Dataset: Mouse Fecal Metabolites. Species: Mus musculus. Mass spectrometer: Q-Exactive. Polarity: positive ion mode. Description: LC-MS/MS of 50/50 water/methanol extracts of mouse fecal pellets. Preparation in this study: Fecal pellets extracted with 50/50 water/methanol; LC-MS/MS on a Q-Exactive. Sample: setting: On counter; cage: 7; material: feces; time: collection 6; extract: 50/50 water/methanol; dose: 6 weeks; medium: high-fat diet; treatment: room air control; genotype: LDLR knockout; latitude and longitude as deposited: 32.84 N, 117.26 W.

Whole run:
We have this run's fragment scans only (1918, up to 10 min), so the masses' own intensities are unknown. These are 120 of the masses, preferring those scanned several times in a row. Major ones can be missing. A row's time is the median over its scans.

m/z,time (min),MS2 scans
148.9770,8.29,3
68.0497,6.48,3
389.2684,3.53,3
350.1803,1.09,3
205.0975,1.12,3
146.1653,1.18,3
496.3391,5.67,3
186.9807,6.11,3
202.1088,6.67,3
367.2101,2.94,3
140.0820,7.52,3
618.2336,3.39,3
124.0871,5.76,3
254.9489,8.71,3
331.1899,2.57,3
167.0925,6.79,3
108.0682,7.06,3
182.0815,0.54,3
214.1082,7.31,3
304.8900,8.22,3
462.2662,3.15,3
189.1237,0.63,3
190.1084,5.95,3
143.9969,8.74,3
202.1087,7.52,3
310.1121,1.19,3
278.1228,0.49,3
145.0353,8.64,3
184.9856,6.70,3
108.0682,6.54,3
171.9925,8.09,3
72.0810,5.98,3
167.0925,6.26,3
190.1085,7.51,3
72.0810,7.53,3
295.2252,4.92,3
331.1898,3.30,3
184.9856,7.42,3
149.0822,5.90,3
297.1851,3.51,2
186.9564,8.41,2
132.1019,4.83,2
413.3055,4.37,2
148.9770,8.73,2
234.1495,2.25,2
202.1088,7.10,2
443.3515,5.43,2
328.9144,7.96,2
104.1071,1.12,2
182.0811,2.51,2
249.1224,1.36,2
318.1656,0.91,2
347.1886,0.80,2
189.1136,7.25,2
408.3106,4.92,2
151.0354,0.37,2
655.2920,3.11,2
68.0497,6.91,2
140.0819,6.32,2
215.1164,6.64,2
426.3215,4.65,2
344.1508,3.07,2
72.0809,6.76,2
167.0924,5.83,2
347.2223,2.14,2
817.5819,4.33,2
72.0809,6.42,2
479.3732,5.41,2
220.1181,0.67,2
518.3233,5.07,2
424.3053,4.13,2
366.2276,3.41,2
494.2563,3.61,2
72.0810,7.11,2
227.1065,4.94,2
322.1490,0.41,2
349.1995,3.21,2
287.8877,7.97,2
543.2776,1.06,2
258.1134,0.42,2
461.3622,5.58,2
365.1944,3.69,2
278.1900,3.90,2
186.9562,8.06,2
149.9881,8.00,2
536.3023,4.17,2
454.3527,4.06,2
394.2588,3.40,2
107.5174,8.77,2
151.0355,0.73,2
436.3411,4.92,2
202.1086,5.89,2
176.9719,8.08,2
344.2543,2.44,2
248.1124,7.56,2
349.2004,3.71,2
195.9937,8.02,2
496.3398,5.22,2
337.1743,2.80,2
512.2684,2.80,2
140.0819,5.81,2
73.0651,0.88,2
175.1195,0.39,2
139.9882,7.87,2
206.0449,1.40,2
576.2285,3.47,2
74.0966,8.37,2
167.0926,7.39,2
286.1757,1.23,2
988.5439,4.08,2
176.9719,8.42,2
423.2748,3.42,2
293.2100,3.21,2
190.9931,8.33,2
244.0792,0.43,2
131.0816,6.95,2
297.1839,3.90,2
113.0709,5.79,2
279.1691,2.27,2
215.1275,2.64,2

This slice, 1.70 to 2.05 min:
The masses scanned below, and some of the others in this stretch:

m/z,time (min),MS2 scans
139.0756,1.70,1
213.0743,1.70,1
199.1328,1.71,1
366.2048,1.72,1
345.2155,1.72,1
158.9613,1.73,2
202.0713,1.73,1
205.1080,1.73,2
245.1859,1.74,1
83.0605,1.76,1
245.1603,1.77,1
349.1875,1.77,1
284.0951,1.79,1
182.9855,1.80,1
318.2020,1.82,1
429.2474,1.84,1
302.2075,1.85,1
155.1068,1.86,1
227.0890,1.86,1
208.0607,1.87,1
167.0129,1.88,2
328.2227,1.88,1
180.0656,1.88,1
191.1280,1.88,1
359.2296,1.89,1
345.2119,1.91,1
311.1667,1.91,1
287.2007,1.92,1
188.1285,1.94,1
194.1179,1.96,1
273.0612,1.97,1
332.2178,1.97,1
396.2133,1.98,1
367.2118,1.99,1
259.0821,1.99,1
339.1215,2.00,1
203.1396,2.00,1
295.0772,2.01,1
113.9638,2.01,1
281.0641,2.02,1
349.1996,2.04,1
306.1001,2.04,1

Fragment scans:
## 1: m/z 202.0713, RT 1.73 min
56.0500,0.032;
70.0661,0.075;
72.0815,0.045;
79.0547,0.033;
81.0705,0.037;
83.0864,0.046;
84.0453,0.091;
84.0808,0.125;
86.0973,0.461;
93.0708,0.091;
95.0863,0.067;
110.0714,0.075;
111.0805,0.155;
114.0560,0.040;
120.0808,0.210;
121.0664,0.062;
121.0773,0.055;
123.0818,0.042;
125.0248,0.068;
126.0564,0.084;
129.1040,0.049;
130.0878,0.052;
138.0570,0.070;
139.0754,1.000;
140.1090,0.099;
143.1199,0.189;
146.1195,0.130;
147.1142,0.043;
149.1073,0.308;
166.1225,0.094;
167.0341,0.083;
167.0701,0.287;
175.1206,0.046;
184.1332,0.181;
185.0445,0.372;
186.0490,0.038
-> Best ion formula, uncertain: C8H12NO5+.

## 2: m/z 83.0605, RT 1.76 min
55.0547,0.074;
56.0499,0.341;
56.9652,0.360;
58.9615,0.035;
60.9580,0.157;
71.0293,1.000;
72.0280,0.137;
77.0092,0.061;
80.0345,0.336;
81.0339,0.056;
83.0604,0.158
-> Best ion formula, uncertain: C4H7N2+. The call may need more than this one scan. Much of the strong signal is not assigned to this ion.

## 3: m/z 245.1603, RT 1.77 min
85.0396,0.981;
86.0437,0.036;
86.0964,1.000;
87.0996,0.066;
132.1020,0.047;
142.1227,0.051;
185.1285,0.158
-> Best ion formula, uncertain: C10H21N4O3+. The call may need more than this one scan.
Peaks:
- 85.0396 C3H5N2O+
- 86.0964 C5H12N+
- 132.1020 C6H14NO2+
- 142.1227 C8H16NO+
- 185.1285 C9H17N2O2+ loss of CH4N2O

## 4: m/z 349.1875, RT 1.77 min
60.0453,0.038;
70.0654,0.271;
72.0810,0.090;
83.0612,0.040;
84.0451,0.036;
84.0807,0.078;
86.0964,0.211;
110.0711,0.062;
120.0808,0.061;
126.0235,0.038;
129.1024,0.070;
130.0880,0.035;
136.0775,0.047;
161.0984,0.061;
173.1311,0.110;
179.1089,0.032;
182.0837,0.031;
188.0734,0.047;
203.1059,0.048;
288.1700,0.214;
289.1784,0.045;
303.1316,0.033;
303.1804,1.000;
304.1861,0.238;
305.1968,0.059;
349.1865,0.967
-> Best ion formula, uncertain: C17H25N4O4+. This ion alone may not settle the call.
Peaks:
- 70.0654 C4H8N+
- 72.0810 C4H10N+
- 84.0807 C5H10N+
- 86.0964 C5H12N+
- 110.0711 C5H8N3+
- 120.0808 C8H10N+
- 129.1024 C6H13N2O+
- 203.1059 C13H15O2+
- 288.1700 C16H22N3O2+ loss of CH3NO2
- 303.1804 C16H23N4O2+ loss of CH2O2
- 305.1968 C16H25N4O2+ loss of CO2
- 349.1865 precursor

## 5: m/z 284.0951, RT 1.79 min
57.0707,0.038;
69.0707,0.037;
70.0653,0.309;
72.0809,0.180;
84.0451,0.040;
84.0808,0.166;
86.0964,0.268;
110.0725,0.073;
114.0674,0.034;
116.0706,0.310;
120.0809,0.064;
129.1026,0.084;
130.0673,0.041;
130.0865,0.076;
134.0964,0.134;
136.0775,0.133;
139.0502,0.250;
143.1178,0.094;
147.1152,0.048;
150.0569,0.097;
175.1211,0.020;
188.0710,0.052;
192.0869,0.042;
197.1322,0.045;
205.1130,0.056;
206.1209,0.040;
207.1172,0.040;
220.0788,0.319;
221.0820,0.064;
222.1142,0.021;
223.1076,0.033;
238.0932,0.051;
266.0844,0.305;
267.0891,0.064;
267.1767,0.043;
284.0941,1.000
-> [M+H]+ of C13H17NO4S; best candidate, uncertain: O=C(O)C(CCS)NC(Cc1ccccc1)C(=O)O.
Peaks:
- 57.0707 C4H9+
- 69.0707 C5H9+
- 70.0653 C4H8N+
- 72.0809 C4H10N+
- 84.0451 C4H6NO+
- 84.0808 C5H10N+
- 86.0964 C5H12N+
- 116.0706 C5H10NO2+
- 120.0809 C8H10N+
- 130.0673 C6H12NS+
- 130.0865 C6H12NO2+
- 134.0964 C9H12N+
- 188.0710 C11H10NO2+
- 220.0788 C12H14NOS+ loss of CH2O2 + H2O
- 266.0844 C13H16NO3S+ loss of H2O
- 284.0941 precursor
Ranked candidates for C13H17NO4S [M+H]+:
- O=C(O)C(CCS)NC(Cc1ccccc1)C(=O)O 0.66
- none of these 0.34

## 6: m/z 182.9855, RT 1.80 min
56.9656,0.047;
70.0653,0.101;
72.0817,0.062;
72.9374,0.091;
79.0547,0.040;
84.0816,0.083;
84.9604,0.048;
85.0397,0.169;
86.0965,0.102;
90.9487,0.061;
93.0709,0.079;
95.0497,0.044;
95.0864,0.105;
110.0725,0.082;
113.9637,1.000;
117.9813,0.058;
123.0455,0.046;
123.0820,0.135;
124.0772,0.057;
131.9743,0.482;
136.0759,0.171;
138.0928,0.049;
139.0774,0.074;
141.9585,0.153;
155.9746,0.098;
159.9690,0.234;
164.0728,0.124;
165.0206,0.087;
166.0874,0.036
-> Probably not a sample metabolite as such: iron adduct ion, FeC5H7N2O2+.

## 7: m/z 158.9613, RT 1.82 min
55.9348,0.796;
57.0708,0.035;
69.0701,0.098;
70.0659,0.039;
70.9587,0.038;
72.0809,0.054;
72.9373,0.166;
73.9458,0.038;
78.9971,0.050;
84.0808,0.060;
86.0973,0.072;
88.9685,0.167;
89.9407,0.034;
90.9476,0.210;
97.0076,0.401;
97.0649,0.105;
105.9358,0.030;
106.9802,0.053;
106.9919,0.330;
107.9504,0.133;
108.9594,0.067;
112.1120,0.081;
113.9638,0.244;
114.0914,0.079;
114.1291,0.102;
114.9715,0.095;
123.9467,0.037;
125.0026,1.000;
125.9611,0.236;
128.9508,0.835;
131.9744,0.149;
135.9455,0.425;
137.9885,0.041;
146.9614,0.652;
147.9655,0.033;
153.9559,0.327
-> Likely salt cluster ion.

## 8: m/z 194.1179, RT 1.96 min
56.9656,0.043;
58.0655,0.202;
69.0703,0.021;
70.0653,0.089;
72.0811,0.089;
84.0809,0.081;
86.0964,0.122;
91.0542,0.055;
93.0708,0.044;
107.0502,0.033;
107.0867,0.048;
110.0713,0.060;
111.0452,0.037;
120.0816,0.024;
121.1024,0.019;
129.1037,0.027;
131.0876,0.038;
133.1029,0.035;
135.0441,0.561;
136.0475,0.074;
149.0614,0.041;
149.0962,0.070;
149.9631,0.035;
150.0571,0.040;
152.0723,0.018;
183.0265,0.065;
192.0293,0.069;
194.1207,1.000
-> Neutral losses: CH3NO to 149.0962, C3H9N to 135.0441. Candidate ion formulas, none certain: C11H16NO2+, score 0.52. If C11H16NO2+: assigned product ions: 149.0962 C10H13O+, 135.0441 C8H7O2+, 120.0816 C8H10N+, 111.0452 C6H7O2+, 107.0502 C7H7O+, 93.0708 C7H9+, 91.0542 C7H7+, 86.0964 C5H12N+, 84.0809 C5H10N+, 72.0811 C4H10N+, 70.0653 C4H8N+, 58.0655 C3H8N+. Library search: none.

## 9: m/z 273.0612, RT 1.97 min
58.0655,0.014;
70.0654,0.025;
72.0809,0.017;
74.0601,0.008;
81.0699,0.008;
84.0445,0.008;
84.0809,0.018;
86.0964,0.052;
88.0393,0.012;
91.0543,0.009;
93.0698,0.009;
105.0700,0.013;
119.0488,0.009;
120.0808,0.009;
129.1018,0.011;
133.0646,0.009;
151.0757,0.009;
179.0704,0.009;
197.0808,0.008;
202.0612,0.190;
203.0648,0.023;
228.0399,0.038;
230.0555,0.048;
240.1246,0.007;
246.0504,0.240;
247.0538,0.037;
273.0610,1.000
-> Ion C12H9N4O4+, likely [M+H]+ of C12H8N4O4; structure open. Class: Pteridines and derivatives.
Peaks:
- 202.0612 C10H8N3O2+ loss of C2HNO2
- 228.0399 C11H6N3O3+ loss of CH3NO
- 230.0555 C11H8N3O3+ loss of HNCO
- 246.0504 C11H8N3O4+ loss of HCN
- 273.0610 precursor
Ranked candidates for C12H8N4O4 [M+H]+:
- 5-methyl-[1,3]benzodioxolo[5,6-g]pteridine-7,9-dione, Cn1c2nc(=O)[nH]c(=O)c-2nc2cc3c(cc21)OCO3 0.10
- 7-methyl-2,4-dioxo-1H-benzo[g]pteridine-8-carboxylic acid, Cc1cc2nc3c(=O)[nH]c(=O)[nH]c3nc2cc1C(=O)O 0.08
- 8-methyl-2,4-dioxo-1H-benzo[g]pteridine-7-carboxylic acid, Cc1cc2nc3[nH]c(=O)[nH]c(=O)c3nc2cc1C(=O)O 0.07
- none of these 0.75

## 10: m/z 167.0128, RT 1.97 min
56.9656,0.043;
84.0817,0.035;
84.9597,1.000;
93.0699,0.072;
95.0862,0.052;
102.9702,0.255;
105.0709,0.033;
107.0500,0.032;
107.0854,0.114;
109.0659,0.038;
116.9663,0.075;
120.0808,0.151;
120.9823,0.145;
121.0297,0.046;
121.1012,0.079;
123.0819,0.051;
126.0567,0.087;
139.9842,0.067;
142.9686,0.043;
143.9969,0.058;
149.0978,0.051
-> Likely inorganic or metal-containing ion. This scan alone may not settle the call.

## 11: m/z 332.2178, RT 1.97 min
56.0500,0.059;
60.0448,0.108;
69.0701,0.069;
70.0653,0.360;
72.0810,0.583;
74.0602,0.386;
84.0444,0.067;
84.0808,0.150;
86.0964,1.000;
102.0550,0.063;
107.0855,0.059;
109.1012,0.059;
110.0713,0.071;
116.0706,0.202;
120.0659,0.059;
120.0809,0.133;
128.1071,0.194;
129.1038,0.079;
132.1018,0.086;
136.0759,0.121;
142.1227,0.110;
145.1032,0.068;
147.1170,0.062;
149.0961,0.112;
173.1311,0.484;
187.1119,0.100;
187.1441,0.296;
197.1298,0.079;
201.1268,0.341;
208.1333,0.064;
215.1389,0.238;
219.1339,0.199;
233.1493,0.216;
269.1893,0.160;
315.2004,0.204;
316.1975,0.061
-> Ion C15H30N3O5+, likely [M+H]+ of C15H29N3O5; structure open.
Peaks:
- 56.0500 C3H6N+
- 60.0448 C2H6NO+
- 69.0701 C5H9+
- 70.0653 C4H8N+
- 72.0810 C4H10N+
- 74.0602 C3H8NO+
- 84.0444 C4H6NO+
- 84.0808 C5H10N+
- 86.0964 C5H12N+
- 102.0550 C4H8NO2+
- 107.0855 C8H11+
- 109.1012 C8H13+
- 110.0713 C5H8N3+
- 116.0706 C5H10NO2+
- 120.0659 C4H10NO3+
- 120.0809 C8H10N+
- 128.1071 C7H14NO+
- 132.1018 C6H14NO2+
- 136.0759 C8H10NO+
- 142.1227 C8H16NO+
- 147.1170 C11H15+
- 149.0961 C10H13O+
- 187.1119 C13H15O+
- 187.1441 C9H19N2O2+
- 197.1298 C10H17N2O2+
- 201.1268 C14H17O+
- 208.1333 C12H18NO2+
- 215.1389 C10H19N2O3+
- 219.1339 C9H19N2O4+
- 233.1493 C10H21N2O4+ loss of C5H9NO
Ranked candidates for C15H29N3O5 [M+H]+:
- Leu-Thr-Val, CC(C)CC(N)C(=O)NC(C(=O)NC(C(=O)O)C(C)C)C(C)O 0.07
- Val-Thr-Leu, CC(C)CC(NC(=O)C(NC(=O)C(N)C(C)C)C(C)O)C(=O)O 0.07
- none of these 0.86

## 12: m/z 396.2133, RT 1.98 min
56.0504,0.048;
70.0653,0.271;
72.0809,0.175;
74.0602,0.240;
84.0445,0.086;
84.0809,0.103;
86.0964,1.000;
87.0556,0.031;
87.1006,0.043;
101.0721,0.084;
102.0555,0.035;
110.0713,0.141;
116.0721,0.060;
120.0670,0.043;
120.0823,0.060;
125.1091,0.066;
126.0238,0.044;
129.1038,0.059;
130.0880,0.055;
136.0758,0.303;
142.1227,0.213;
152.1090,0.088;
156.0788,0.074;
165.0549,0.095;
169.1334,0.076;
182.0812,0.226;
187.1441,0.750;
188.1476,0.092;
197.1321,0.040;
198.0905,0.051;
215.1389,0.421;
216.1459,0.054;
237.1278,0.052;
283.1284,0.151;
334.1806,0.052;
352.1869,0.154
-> Ion C19H30N3O6+, likely [M+H]+ of C19H29N3O6; structure open. Class: Polypeptides.
Peaks:
- 56.0504 C3H6N+
- 70.0653 C4H8N+
- 72.0809 C4H10N+
- 74.0602 C3H8NO+
- 84.0445 C4H6NO+
- 84.0809 C5H10N+
- 86.0964 C5H12N+
- 110.0713 C5H8N3+
- 136.0758 C8H10NO+
- 142.1227 C8H16NO+
- 165.0549 C9H9O3+
- 169.1334 C9H17N2O+
- 182.0812 C9H12NO3+
- 187.1441 C9H19N2O2+
- 197.1321 C15H17+
- 198.0905 C13H12NO+
- 215.1389 C10H19N2O3+
- 237.1278 C17H17O+
- 283.1284 C13H19N2O5+
- 352.1869 C17H26N3O5+ loss of C2H4O
Ranked candidates for C19H29N3O6 [M+H]+:
- Leu-Thr-Tyr, CC(C)CC(N)C(=O)NC(C(=O)NC(Cc1ccc(O)cc1)C(=O)O)C(C)O 0.05
- Thr-Ile-Tyr, CCC(C)C(NC(=O)C(N)C(C)O)C(=O)NC(Cc1ccc(O)cc1)C(=O)O 0.03
- Ile-Thr-Tyr, CCC(C)C(N)C(=O)NC(C(=O)NC(Cc1ccc(O)cc1)C(=O)O)C(C)O 0.03
- none of these 0.89

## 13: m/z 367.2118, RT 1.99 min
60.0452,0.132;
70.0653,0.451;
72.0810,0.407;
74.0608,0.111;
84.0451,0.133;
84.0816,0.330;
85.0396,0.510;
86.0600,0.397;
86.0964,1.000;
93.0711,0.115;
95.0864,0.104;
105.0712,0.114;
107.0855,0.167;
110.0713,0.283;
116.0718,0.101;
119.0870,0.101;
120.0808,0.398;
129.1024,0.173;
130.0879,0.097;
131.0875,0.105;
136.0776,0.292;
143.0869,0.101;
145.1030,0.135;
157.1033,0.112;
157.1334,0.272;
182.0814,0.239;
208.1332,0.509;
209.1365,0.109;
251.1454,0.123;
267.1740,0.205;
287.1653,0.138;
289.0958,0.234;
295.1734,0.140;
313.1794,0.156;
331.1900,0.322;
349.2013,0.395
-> Neutral losses: H2O to 349.2013, 2 H2O to 331.1900, 3 H2O to 313.1794. By mass alone: 120.0808 C8H10N+, 107.0855 C8H11+, 95.0864 C7H11+, 86.0964 C5H12N+, 86.0600 C4H8NO+, 85.0396 C3H5N2O+, 84.0816 C5H10N+, 84.0451 C4H6NO+, 74.0608 C3H8NO+, 72.0810 C4H10N+, 70.0653 C4H8N+, 60.0452 C2H6NO+. Commonly read as 120.0808 (phenylalanine immonium), 86.0964 (leucine or isoleucine immonium), 84.0816 (lysine or pipecolate immonium), though other structures fit. Candidate ion formulas, none certain: C21H27N4O2+, score 0.29. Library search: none.

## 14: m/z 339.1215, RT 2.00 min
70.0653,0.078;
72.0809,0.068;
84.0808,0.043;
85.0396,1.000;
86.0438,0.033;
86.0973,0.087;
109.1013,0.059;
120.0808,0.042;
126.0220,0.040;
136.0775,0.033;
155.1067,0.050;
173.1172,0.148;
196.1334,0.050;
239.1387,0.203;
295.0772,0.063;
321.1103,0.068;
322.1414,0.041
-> By mass alone: 109.1013 C8H13+, 86.0973 C5H12N+, 85.0396 C3H5N2O+, 72.0809 C4H10N+, 70.0653 C4H8N+. Candidate ion formulas, none certain: C12H23N2O7S+, score 0.28; C15H20ClN4O3+, score 0.09. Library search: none.

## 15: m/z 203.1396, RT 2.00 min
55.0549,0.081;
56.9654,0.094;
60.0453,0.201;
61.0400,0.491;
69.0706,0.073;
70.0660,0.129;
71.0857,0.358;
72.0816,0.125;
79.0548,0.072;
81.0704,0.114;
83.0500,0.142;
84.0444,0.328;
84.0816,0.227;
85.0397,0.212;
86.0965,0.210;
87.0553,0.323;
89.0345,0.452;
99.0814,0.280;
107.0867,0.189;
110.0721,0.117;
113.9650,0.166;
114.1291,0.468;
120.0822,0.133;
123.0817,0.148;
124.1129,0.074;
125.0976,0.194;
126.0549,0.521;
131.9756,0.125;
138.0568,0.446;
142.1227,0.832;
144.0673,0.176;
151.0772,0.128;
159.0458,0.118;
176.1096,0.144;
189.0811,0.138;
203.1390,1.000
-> Ion C9H19N2O3+, likely [M+H]+ of C9H18N2O3; structure open.
Peaks:
- 55.0549 C4H7+
- 60.0453 C2H6NO+
- 69.0706 C5H9+
- 70.0660 C4H8N+
- 71.0857 C5H11+
- 72.0816 C4H10N+
- 79.0548 C6H7+
- 81.0704 C6H9+
- 83.0500 C5H7O+
- 84.0444 C4H6NO+
- 84.0816 C5H10N+
- 85.0397 C3H5N2O+
- 86.0965 C5H12N+
- 87.0553 C3H7N2O+
- 89.0345 C2H5N2O2+
- 99.0814 C6H11O+
- 124.1129 C8H14N+ loss of CH5NO3
- 126.0549 C6H8NO2+
- 142.1227 C8H16NO+ loss of CH3NO2
- 203.1390 precursor

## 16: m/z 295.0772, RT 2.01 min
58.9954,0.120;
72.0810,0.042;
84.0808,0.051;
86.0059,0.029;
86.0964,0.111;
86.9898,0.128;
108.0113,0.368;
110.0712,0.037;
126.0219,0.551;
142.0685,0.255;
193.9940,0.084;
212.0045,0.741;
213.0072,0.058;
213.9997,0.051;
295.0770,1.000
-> Ion C10H19N2O4S2+, likely [M+H]+ of C10H18N2O4S2; structure open. Class: Carboxylic acids and derivatives.
Peaks:
- 58.9954 C2H3S+
- 72.0810 C4H10N+
- 84.0808 C5H10N+
- 86.0964 C5H12N+
- 86.9898 C3H3OS+
- 108.0113 C2H6NO2S+
- 126.0219 C2H8NO3S+
- 142.0685 C7H12NS+
- 193.9940 C5H8NO3S2+
- 212.0045 C5H10NO4S2+ loss of C5H9N
- 213.9997 C8H8NO2S2+
- 295.0770 precursor
Ranked candidates for C10H18N2O4S2 [M+H]+:
- CCC(C)C1=NC(C(=O)NCCS(=O)(=O)O)CS1 0.48
- none of these 0.52

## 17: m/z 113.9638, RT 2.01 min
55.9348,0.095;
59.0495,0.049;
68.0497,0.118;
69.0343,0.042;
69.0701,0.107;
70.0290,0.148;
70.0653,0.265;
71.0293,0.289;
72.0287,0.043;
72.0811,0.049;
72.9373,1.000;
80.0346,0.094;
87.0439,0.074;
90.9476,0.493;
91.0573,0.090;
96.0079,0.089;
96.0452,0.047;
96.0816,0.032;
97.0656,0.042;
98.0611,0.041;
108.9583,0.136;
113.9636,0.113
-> Probably not a sample metabolite as such: iron adduct ion, FeC2H4NO+.

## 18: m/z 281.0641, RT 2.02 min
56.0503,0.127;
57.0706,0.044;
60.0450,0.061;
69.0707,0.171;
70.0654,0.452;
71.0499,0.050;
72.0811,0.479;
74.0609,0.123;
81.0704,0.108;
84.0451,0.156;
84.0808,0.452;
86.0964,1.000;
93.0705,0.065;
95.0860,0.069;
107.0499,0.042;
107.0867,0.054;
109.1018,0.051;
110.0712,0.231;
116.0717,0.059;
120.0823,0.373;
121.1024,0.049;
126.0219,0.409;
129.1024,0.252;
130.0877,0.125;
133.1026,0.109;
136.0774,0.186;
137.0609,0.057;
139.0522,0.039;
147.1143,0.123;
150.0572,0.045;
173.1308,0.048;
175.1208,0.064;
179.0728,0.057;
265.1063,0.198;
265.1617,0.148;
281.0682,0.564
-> By mass alone: 116.0717 C5H10NO2+, 95.0860 C7H11+, 93.0705 C7H9+, 84.0451 C4H6NO+, 81.0704 C6H9+, 74.0609 C3H8NO+, 72.0811 C4H10N+, 70.0654 C4H8N+, 69.0707 C5H9+, 60.0450 C2H6NO+, 56.0503 C3H6N+. Commonly read as 84.0451 (glutamate or glutamine fragment), 70.0654 (proline immonium), though other structures fit. Formula: undetermined. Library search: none.

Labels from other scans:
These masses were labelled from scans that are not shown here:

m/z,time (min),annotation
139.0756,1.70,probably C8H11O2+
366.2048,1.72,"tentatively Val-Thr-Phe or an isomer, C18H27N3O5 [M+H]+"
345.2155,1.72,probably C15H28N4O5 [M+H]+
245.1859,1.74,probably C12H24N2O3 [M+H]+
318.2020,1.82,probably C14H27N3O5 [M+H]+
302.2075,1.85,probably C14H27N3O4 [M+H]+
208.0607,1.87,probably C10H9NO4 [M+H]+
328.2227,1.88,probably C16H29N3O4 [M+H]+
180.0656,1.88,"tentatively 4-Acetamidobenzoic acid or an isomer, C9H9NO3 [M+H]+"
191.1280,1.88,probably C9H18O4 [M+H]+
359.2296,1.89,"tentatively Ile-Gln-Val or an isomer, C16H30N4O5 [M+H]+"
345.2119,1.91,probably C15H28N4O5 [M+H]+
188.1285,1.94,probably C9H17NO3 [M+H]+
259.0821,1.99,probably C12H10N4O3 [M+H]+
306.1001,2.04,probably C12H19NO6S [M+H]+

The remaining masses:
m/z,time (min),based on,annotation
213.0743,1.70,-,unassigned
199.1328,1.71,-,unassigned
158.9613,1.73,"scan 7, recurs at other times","probably a salt cluster ion (perhaps background, or a peak's tail)"
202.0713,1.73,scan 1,tentatively C8H12NO5+
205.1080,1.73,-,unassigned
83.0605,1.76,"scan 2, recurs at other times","tentatively C4H7N2+ (the spectrum may be mixed) (perhaps background, or a peak's tail)"
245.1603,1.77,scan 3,tentatively C10H21N4O3+
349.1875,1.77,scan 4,tentatively C17H25N4O4+
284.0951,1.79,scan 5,"tentatively O=C(O)C(CCS)NC(Cc1ccccc1)C(=O)O, C13H17NO4S [M+H]+"
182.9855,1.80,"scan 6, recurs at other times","probably an iron adduct ion (perhaps background, or a peak's tail)"
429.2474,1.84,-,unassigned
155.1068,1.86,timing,probably [M+H-2H2O]+ of the molecule that gives 191.1280 (C9H18O4)
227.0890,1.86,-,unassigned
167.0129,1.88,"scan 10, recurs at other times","probably an inorganic or metal-containing ion (perhaps background, or a peak's tail)"
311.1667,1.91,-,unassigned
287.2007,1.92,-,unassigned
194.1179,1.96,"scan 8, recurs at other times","unassigned (perhaps background, or a peak's tail)"
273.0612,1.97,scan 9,probably C12H8N4O4 [M+H]+
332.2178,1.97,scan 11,probably C15H29N3O5 [M+H]+
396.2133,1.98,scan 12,probably C19H29N3O6 [M+H]+
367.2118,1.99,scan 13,unassigned
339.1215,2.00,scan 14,unassigned
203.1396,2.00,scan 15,probably C9H18N2O3 [M+H]+
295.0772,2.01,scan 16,probably C10H18N2O4S2 [M+H]+
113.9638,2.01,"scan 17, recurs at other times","probably an iron adduct ion (perhaps background, or a peak's tail)"
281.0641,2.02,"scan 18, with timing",probably [M+Na]+ of the molecule that gives 259.0821 (C12H10N4O3)
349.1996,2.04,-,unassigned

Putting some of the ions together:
- At 1.88 min, 2 masses probably come from one molecule, C9H18O4: 191.1280 [M+H]+ and 155.1068 [M+H-2H2O]+.
- At 1.99 min, 2 masses probably come from one molecule, C12H10N4O3: 259.0821 [M+H]+ and 281.0641 [M+Na]+.